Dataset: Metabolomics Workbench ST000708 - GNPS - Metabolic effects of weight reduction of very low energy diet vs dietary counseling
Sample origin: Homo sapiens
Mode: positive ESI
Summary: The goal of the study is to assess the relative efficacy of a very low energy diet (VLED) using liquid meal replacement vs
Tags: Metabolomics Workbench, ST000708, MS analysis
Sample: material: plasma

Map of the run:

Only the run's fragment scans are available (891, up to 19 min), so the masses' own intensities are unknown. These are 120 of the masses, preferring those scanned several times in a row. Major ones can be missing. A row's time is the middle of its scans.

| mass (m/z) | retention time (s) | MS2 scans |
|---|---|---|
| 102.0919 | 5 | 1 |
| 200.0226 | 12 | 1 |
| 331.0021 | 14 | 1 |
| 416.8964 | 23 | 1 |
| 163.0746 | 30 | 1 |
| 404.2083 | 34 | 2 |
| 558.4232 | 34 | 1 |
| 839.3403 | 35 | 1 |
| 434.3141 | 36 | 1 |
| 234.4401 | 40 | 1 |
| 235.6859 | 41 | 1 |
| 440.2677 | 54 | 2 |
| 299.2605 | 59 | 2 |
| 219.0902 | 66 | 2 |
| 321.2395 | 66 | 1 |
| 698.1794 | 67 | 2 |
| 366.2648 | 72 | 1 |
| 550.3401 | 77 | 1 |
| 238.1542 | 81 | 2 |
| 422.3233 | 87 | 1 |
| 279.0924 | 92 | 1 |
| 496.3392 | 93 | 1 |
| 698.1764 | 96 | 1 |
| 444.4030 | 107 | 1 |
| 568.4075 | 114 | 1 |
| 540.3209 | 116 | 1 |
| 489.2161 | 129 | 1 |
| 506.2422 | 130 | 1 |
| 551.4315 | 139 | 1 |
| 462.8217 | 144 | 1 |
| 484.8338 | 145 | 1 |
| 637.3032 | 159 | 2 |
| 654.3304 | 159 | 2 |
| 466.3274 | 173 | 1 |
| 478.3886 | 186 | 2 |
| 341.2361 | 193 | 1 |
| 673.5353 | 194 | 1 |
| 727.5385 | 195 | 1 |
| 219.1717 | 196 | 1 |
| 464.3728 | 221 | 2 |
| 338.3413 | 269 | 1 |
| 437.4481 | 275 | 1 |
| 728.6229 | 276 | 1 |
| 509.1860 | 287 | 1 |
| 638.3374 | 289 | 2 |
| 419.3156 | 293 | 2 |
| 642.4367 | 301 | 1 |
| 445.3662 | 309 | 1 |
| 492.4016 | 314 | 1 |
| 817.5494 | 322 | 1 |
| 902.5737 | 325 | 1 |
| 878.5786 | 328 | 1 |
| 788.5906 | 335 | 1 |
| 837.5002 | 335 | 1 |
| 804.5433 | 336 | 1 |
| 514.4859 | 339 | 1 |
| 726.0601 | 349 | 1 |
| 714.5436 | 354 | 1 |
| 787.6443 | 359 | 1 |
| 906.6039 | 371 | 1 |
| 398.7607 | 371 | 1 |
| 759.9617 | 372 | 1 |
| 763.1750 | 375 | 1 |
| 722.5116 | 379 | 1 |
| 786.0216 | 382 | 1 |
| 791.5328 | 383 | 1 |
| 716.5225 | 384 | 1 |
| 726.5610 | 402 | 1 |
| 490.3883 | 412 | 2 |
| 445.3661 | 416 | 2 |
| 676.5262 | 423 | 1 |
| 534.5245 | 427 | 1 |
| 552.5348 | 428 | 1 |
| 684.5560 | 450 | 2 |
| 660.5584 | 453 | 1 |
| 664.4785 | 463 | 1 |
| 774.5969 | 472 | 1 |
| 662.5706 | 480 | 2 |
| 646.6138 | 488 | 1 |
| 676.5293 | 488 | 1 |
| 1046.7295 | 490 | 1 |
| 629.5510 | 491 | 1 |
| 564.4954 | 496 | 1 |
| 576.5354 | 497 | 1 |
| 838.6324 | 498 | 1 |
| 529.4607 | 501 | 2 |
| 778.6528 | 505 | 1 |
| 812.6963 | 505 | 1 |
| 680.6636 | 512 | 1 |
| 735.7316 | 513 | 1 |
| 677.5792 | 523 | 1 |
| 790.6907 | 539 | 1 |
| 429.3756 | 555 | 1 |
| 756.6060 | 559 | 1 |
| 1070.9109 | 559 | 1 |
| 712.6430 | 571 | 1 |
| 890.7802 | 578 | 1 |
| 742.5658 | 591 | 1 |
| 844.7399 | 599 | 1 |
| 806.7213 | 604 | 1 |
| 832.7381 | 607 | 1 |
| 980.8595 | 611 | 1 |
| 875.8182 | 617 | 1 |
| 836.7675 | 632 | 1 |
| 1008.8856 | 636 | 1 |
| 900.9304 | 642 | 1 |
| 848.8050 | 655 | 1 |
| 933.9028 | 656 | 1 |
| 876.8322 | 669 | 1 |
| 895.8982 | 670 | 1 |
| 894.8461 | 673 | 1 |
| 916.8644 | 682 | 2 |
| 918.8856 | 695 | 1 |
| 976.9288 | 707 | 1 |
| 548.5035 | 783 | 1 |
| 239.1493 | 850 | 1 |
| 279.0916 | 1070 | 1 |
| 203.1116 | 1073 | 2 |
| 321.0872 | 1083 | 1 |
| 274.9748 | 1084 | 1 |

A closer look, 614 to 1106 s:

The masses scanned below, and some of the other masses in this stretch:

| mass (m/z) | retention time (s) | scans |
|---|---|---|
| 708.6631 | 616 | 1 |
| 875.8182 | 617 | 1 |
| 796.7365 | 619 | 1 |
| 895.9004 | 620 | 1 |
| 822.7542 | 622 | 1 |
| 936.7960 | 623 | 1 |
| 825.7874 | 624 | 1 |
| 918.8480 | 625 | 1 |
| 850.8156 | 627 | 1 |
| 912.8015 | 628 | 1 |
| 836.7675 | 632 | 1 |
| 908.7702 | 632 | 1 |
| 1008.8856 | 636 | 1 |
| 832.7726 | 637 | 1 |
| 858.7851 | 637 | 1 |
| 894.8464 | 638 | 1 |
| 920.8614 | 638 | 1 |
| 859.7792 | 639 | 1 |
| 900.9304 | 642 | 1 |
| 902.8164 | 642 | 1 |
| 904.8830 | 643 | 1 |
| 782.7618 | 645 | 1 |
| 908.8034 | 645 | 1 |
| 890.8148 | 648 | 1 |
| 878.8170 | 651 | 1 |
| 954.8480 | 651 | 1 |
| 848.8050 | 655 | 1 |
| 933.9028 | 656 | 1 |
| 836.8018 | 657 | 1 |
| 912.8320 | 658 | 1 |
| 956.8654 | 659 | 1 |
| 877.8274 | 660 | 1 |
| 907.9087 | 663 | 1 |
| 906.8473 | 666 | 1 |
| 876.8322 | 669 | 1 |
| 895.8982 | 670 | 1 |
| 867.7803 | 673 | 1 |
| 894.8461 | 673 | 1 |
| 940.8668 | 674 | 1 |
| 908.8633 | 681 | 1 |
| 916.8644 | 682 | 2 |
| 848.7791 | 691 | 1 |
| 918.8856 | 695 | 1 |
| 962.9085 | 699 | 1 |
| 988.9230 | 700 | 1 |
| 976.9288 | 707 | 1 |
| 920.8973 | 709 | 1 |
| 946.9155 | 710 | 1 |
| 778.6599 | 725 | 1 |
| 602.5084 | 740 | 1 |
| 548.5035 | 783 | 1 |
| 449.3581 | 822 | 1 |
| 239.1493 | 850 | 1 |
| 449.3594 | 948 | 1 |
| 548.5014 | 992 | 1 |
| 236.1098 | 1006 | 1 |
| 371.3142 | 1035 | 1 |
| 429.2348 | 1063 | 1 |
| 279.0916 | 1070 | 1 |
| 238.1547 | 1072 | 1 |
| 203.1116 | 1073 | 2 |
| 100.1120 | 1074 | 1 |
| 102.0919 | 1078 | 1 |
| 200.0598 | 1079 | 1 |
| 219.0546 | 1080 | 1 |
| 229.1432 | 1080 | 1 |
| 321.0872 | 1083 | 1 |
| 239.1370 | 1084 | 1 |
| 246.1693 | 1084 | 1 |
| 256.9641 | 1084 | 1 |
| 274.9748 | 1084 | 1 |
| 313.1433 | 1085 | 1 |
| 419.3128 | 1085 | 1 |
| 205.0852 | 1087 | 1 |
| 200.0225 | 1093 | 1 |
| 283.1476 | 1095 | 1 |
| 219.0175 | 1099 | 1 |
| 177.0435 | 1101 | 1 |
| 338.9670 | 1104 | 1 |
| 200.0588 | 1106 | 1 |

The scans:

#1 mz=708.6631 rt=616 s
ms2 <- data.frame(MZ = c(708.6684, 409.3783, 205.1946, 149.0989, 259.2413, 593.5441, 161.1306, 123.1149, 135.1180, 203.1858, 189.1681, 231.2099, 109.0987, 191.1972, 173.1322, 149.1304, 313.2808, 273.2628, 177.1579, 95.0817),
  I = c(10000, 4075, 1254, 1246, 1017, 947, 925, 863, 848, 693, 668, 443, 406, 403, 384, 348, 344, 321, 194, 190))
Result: Best ion formula, uncertain: C48H86NO2+.

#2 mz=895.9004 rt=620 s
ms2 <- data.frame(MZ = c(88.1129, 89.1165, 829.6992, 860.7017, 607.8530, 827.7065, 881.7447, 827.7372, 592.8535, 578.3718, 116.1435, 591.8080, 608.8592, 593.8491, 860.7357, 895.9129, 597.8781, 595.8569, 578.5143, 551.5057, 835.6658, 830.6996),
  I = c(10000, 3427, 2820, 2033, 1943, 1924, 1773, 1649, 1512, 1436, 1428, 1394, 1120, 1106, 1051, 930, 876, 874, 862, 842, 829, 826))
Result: Low-mass fragments fit 116.1435 C7H18N+, 88.1129 C5H14N+. No formula scored well. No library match.

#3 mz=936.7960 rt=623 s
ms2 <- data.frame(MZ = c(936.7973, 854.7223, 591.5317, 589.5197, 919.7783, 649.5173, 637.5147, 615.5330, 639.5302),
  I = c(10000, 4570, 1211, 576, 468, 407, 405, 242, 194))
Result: The ion is C60H106NO6+.
Peak formulas, by exact mass:
  m/z 936.7973 C60H106NO6+ precursor
  m/z 919.7783 C60H103O6+ (NH3 lost)
  m/z 854.7223 C54H96NO6+ (C6H10 lost)
  m/z 649.5173 C43H69O4+
  m/z 639.5302 C42H71O4+
  m/z 637.5147 C42H69O4+
  m/z 615.5330 C40H71O4+
  m/z 591.5317 C38H71O4+
  m/z 589.5197 C38H69O4+

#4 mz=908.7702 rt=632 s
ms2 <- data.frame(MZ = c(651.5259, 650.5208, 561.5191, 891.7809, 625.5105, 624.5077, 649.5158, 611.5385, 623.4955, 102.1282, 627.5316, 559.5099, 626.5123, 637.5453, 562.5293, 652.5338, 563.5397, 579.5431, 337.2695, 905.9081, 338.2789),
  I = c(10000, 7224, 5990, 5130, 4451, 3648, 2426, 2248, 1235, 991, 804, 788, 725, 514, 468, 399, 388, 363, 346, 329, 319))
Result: Best ion formula, uncertain: C58H102NO6+.

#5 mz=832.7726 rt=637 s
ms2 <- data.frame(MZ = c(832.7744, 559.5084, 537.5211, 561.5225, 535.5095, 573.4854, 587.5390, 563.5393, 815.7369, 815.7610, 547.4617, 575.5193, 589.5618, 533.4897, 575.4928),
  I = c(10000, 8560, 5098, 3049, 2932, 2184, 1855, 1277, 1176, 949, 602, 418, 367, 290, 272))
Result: Best ion formula, uncertain: C53H102NO5+.
Peak formulas, by exact mass:
  m/z 832.7744 C53H102NO5+ precursor
  m/z 587.5390 C39H71O3+
  m/z 563.5393 C37H71O3+
  m/z 561.5225 C37H69O3+
  m/z 559.5084 C37H67O3+
  m/z 537.5211 C35H69O3+
  m/z 535.5095 C35H67O3+

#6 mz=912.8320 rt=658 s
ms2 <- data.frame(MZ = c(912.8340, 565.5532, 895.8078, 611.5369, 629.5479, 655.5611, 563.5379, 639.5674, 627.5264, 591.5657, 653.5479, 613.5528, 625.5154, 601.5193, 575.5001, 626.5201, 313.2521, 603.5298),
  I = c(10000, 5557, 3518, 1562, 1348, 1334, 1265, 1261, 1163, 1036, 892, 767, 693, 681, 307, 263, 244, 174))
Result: Likely formula C59H106O5 ([M+NH4]+, ion C59H110NO5+).
Peak formulas, by exact mass:
  m/z 912.8340 C59H110NO5+ precursor
  m/z 895.8078 C59H107O5+ (NH3 lost)
  m/z 655.5611 C43H75O4+
  m/z 639.5674 C43H75O3+
  m/z 629.5479 C41H73O4+
  m/z 613.5528 C41H73O3+
  m/z 611.5369 C41H71O3+
  m/z 601.5193 C39H69O4+
  m/z 575.5001 C37H67O4+
  m/z 565.5532 C37H73O3+
  m/z 563.5379 C37H71O3+
  m/z 313.2521 C22H33O+

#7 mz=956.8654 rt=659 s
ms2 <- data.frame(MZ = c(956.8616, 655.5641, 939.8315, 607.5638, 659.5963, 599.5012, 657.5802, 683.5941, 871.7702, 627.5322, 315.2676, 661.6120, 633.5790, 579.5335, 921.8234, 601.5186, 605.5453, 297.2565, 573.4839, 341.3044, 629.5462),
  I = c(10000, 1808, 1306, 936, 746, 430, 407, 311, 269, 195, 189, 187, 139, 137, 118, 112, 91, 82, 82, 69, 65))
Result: Level 3: TG 58:4 | C61H110O6 | [M+NH4]+.
Peak formulas, by exact mass:
  m/z 956.8616 C61H114NO6+ precursor
  m/z 939.8315 C61H111O6+ (NH3 lost)
  m/z 921.8234 C61H109O5+ (H2O + NH3 lost)
  m/z 871.7702 C56H103O6+ (C5H11N lost)
  m/z 683.5941 C45H79O4+
  m/z 661.6120 C43H81O4+
  m/z 659.5963 C43H79O4+
  m/z 657.5802 C43H77O4+
  m/z 655.5641 C43H75O4+
  m/z 633.5790 C41H77O4+
  m/z 627.5322 C41H71O4+
  m/z 607.5638 C39H75O4+
  m/z 601.5186 C39H69O4+
  m/z 599.5012 C39H67O4+
  m/z 579.5335 C37H71O4+
  m/z 573.4839 C37H65O4+
  m/z 315.2676 C22H35O+
  m/z 297.2565 C22H33+

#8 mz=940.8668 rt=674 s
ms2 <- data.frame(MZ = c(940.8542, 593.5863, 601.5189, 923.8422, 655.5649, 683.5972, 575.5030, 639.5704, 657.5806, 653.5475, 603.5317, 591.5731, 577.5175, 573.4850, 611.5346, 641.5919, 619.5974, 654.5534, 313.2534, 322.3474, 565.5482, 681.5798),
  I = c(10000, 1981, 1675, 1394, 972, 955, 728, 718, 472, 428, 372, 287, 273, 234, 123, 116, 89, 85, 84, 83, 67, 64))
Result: Likely formula C61H110O5 ([M+NH4]+, ion C61H114NO5+).
Peak formulas, by exact mass:
  m/z 923.8422 C61H111O5+ (NH3 lost)
  m/z 683.5972 C45H79O4+
  m/z 657.5806 C43H77O4+
  m/z 655.5649 C43H75O4+
  m/z 639.5704 C43H75O3+
  m/z 603.5317 C39H71O4+
  m/z 601.5189 C39H69O4+
  m/z 593.5863 C39H77O3+
  m/z 577.5175 C37H69O4+
  m/z 575.5030 C37H67O4+
  m/z 573.4850 C37H65O4+
  m/z 322.3474 C22H44N+
  m/z 313.2534 C22H33O+

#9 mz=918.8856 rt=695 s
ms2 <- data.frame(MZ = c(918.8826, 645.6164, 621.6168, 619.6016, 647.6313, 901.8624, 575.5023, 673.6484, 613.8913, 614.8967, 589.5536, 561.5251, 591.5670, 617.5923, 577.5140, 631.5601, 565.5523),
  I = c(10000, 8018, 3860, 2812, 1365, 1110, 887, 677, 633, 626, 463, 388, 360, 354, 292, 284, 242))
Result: Likely formula C59H112O5 ([M+NH4]+, ion C59H116NO5+).
Peak formulas, by exact mass:
  m/z 918.8826 C59H116NO5+ precursor
  m/z 901.8624 C59H113O5+ (NH3 lost)
  m/z 673.6484 C45H85O3+
  m/z 647.6313 C43H83O3+
  m/z 645.6164 C43H81O3+
  m/z 621.6168 C41H81O3+
  m/z 619.6016 C41H79O3+
  m/z 591.5670 C39H75O3+
  m/z 589.5536 C39H73O3+
  m/z 561.5251 C37H69O3+

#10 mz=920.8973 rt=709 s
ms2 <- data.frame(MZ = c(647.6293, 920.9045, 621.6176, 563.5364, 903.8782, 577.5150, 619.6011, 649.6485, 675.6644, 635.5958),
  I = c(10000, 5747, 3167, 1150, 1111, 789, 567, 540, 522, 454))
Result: Best ion formula, uncertain: C59H118NO5+.
Peak formulas, by exact mass:
  m/z 920.9045 C59H118NO5+ precursor
  m/z 903.8782 C59H115O5+ (NH3 lost)
  m/z 675.6644 C45H87O3+
  m/z 649.6485 C43H85O3+
  m/z 647.6293 C43H83O3+
  m/z 635.5958 C41H79O4+
  m/z 621.6176 C41H81O3+
  m/z 619.6011 C41H79O3+
  m/z 563.5364 C37H71O3+

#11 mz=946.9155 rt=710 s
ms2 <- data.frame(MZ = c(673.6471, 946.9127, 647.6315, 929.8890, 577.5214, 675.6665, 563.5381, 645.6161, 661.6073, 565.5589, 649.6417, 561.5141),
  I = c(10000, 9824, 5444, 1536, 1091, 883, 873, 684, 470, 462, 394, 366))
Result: [M+NH4]+ of C61H116O5. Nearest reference: TG O-58:2; the fit is partial.
Peak formulas, by exact mass:
  m/z 946.9127 C61H120NO5+ precursor
  m/z 673.6471 C45H85O3+
  m/z 645.6161 C43H81O3+
  m/z 577.5214 C37H69O4+
  m/z 563.5381 C37H71O3+

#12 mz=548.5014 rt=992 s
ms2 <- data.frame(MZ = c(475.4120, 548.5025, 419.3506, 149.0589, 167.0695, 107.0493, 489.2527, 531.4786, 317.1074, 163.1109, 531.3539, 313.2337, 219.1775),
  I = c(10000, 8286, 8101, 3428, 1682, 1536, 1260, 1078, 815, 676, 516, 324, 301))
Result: [M+NH4]+ of C35H62O3; probably Irganox 1076, CCCCCCCCCCCCCCCCCCOC(=O)CCc1cc(C(C)(C)C)c(O)c(C(C)(C)C)c1 or a near isomer. Class: Fatty Acyls.
Chance of each structure for C35H62O3 [M+NH4]+:
  Irganox 1076, CCCCCCCCCCCCCCCCCCOC(=O)CCc1cc(C(C)(C)C)c(O)c(C(C)(C)C)c1 (0.39)
  octadecyl 3-(2,3-ditert-butyl-4-hydroxyphenyl)propanoate, CCCCCCCCCCCCCCCCCCOC(=O)CCc1ccc(O)c(C(C)(C)C)c1C(C)(C)C (0.03)
  something else (0.58)
Peak formulas, by exact mass:
  m/z 548.5025 C35H66NO3+ precursor
  m/z 531.4786 C35H63O3+ (NH3 lost)
  m/z 475.4120 C31H55O3+ (C4H11N lost)
  m/z 419.3506 C27H47O3+
  m/z 167.0695 C9H11O3+
  m/z 163.1109 C11H15O+
  m/z 149.0589 C9H9O2+
  m/z 107.0493 C7H7O+

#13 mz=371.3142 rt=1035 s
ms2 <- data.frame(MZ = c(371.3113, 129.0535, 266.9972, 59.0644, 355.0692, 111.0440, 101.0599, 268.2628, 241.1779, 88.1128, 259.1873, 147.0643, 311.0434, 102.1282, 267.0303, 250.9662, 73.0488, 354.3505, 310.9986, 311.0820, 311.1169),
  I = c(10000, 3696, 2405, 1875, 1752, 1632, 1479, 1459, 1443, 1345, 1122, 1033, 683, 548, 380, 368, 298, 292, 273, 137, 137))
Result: Low-mass fragments fit 111.0440 C6H7O2+, 102.1282 C6H16N+, 101.0599 C5H9O2+, 88.1128 C5H14N+. No formula scored well. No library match.

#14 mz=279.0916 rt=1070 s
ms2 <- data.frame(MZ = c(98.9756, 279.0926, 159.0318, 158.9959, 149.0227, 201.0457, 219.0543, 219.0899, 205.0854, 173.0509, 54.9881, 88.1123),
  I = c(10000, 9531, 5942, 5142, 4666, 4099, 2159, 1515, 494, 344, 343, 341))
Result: Likely metal adduct ion.

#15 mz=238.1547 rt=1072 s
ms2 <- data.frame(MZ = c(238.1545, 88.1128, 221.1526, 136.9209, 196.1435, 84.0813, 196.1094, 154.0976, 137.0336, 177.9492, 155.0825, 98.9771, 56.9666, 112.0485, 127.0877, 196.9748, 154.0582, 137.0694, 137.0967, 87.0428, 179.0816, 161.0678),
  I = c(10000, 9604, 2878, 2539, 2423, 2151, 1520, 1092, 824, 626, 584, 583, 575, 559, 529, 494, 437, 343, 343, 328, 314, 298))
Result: Neutral losses: C2H2O to 196.1435. Low-mass fragments fit 88.1128 C5H14N+, 84.0813 C5H10N+. Tentative formulas, best first: C12H20N3O2+ 0.44. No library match.

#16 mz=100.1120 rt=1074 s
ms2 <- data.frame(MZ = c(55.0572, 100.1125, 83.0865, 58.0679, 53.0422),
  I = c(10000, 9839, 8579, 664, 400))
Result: The ion is C6H14N+. This scan alone may not settle the call.

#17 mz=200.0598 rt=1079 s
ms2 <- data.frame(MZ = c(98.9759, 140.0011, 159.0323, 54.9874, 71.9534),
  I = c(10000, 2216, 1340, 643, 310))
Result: Likely calcium adduct ion: CaC7H14NO3+.

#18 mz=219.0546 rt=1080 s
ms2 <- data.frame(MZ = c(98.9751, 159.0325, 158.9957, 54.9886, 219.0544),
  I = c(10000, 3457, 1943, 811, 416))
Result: Likely metal adduct ion.

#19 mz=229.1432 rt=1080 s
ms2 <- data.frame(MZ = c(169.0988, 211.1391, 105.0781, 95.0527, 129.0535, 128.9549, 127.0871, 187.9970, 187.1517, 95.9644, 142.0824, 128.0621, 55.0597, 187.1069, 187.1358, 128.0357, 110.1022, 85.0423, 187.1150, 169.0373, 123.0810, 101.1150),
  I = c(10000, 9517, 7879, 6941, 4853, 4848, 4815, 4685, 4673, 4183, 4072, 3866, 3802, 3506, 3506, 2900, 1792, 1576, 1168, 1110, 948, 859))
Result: Best ion formula, uncertain: C12H21O4+. This ion alone may not settle the call. Much of the strong signal is not assigned to this ion.

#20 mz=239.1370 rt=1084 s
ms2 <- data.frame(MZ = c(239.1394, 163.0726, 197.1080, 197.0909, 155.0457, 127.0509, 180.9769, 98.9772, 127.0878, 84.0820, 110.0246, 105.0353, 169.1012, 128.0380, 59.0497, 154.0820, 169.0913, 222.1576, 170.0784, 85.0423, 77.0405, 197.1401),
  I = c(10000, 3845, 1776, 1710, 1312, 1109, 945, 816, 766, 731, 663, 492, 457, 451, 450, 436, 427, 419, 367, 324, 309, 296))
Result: Neutral losses: C3H6 to 197.0909. Low-mass fragments fit 59.0497 C3H7O+. No formula scored well. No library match.

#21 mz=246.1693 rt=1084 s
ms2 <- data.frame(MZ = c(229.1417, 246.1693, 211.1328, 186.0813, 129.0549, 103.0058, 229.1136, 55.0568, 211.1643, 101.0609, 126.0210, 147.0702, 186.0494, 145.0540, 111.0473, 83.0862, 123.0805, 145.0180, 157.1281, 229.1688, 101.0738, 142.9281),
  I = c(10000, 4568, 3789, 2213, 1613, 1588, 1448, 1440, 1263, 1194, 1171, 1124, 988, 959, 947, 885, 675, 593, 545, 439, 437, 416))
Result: Best ion formula, uncertain: C12H24NO4+.

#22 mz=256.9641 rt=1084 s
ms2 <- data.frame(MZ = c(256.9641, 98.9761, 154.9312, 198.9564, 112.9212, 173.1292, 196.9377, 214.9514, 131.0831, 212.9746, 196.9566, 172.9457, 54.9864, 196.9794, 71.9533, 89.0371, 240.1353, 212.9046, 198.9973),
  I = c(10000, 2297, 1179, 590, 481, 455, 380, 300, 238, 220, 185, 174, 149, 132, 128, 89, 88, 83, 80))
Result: Likely inorganic or metal-containing ion.

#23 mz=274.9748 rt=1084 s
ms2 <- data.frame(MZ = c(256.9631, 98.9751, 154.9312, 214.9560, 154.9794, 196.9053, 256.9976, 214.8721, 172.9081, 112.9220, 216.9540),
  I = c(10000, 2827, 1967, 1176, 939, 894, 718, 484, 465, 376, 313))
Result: Likely inorganic or metal-containing ion.

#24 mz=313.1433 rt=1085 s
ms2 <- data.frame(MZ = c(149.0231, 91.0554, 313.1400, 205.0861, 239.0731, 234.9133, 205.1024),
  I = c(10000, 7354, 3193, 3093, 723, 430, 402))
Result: [M+H]+ of C19H20O4; probably Benzyl butyl phthalate, CCCCOC(=O)c1ccccc1C(=O)OCc1ccccc1 or a near isomer. This scan alone may not settle the call.
Peak formulas, by exact mass:
  m/z 313.1400 C19H21O4+ precursor
  m/z 205.0861 C12H13O3+
  m/z 149.0231 C8H5O3+

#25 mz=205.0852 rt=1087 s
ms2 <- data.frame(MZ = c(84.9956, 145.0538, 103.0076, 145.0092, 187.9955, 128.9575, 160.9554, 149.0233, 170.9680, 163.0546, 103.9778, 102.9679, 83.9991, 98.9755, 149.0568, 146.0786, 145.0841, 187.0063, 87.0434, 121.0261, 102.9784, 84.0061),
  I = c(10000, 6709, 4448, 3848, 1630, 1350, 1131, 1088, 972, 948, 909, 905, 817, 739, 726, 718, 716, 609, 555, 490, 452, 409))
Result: Likely calcium adduct ion: CaC6H17N2O3+.

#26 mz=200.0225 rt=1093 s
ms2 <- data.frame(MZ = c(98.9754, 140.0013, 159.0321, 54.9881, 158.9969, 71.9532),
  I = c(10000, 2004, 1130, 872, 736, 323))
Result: Likely calcium adduct ion: CaC6H10NO4+.

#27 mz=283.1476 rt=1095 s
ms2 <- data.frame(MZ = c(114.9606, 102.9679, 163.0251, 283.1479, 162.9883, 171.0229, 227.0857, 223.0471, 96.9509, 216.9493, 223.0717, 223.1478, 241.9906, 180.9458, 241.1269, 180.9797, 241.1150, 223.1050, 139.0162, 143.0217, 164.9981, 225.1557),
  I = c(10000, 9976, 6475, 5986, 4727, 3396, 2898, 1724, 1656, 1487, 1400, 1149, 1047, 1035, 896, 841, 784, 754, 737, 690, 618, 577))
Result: Best ion formula, uncertain: C12H28O3PS+.

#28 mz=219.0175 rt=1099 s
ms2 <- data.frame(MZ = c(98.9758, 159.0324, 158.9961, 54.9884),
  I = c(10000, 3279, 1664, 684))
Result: Likely metal adduct ion.

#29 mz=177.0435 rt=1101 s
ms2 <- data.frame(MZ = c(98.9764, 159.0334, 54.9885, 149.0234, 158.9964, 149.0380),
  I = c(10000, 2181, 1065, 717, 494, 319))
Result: Likely metal adduct ion.

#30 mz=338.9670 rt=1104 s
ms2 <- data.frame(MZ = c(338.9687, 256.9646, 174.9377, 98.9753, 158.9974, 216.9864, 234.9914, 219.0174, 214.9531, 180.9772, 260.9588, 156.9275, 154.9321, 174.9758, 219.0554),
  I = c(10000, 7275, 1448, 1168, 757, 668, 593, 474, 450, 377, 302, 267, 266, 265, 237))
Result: Likely inorganic or metal-containing ion.

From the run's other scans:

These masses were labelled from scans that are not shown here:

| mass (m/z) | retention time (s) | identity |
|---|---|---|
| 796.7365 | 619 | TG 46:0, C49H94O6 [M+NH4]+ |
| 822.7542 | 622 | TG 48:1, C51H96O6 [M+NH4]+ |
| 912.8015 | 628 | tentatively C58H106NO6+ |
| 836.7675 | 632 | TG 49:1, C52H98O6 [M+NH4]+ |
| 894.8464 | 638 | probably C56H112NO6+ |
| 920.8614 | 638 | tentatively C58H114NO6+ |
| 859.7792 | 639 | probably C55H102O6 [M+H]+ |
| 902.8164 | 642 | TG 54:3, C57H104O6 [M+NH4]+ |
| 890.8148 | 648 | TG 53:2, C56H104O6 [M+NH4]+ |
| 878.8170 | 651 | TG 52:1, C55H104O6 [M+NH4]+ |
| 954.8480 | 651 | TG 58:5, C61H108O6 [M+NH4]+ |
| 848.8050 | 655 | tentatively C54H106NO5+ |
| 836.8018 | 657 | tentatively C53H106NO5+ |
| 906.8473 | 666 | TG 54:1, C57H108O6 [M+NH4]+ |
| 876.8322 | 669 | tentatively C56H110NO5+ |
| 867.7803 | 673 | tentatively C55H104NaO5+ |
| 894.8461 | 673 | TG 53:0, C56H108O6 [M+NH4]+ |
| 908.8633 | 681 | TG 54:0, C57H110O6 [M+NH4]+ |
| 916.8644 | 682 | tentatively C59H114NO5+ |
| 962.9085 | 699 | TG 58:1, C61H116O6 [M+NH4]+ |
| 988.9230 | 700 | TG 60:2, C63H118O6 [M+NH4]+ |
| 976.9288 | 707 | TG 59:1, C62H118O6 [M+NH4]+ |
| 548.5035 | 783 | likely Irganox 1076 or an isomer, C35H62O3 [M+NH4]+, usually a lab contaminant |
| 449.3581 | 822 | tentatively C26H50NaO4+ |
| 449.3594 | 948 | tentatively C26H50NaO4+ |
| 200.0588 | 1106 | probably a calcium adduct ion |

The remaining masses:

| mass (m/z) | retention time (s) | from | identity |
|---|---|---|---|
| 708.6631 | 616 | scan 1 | tentatively C48H86NO2+ |
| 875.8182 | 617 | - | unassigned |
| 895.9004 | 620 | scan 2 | unassigned |
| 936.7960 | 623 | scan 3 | C60H106NO6+ |
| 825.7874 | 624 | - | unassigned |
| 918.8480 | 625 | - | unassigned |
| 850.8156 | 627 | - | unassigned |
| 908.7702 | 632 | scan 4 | tentatively C58H102NO6+ |
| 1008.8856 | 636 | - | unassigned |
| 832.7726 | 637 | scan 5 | tentatively C53H102NO5+ |
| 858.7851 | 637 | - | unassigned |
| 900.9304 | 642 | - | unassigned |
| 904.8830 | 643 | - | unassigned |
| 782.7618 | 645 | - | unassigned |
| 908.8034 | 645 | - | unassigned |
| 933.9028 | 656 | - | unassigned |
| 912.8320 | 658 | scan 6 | probably C59H106O5 [M+NH4]+ |
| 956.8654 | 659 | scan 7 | TG 58:4, C61H110O6 [M+NH4]+ |
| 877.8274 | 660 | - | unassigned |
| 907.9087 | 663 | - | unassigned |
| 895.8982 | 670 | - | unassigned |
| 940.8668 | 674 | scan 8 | probably C61H110O5 [M+NH4]+ |
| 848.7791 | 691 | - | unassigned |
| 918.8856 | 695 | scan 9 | probably C59H112O5 [M+NH4]+ |
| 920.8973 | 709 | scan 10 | tentatively C59H118NO5+ |
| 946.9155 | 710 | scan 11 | tentatively TG O-58:2 or an isomer, C61H116O5 [M+NH4]+ |
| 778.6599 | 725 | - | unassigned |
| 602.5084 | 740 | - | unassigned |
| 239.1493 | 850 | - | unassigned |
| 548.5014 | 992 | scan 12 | likely Irganox 1076 or an isomer, C35H62O3 [M+NH4]+, usually a lab contaminant |
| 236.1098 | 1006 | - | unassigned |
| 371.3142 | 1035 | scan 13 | unassigned |
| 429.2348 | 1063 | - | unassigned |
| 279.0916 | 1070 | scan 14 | probably a metal adduct ion |
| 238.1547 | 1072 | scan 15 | unassigned |
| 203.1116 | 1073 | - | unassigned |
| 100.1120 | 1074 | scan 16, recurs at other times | probably C6H14N+ (perhaps background, or a peak's tail) |
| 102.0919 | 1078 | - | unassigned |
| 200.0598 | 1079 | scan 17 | probably a calcium adduct ion |
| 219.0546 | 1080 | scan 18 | probably a metal adduct ion |
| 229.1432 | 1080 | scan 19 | tentatively C12H21O4+ (the spectrum may be mixed) |
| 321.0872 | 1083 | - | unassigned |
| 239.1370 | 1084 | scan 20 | unassigned |
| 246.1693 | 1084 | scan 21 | tentatively C12H24NO4+ |
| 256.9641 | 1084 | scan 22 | probably an inorganic or metal-containing ion |
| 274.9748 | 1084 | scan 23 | probably an inorganic or metal-containing ion |
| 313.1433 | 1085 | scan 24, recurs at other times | likely Benzyl butyl phthalate or an isomer, C19H20O4 [M+H]+, usually a lab contaminant (perhaps background, or a peak's tail) |
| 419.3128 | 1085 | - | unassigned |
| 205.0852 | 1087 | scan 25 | probably a calcium adduct ion |
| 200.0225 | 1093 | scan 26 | probably a calcium adduct ion |
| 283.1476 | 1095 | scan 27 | tentatively C12H28O3PS+ |
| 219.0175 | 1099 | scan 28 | probably a metal adduct ion |
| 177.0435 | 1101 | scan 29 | probably a metal adduct ion |
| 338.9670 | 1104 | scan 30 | probably an inorganic or metal-containing ion |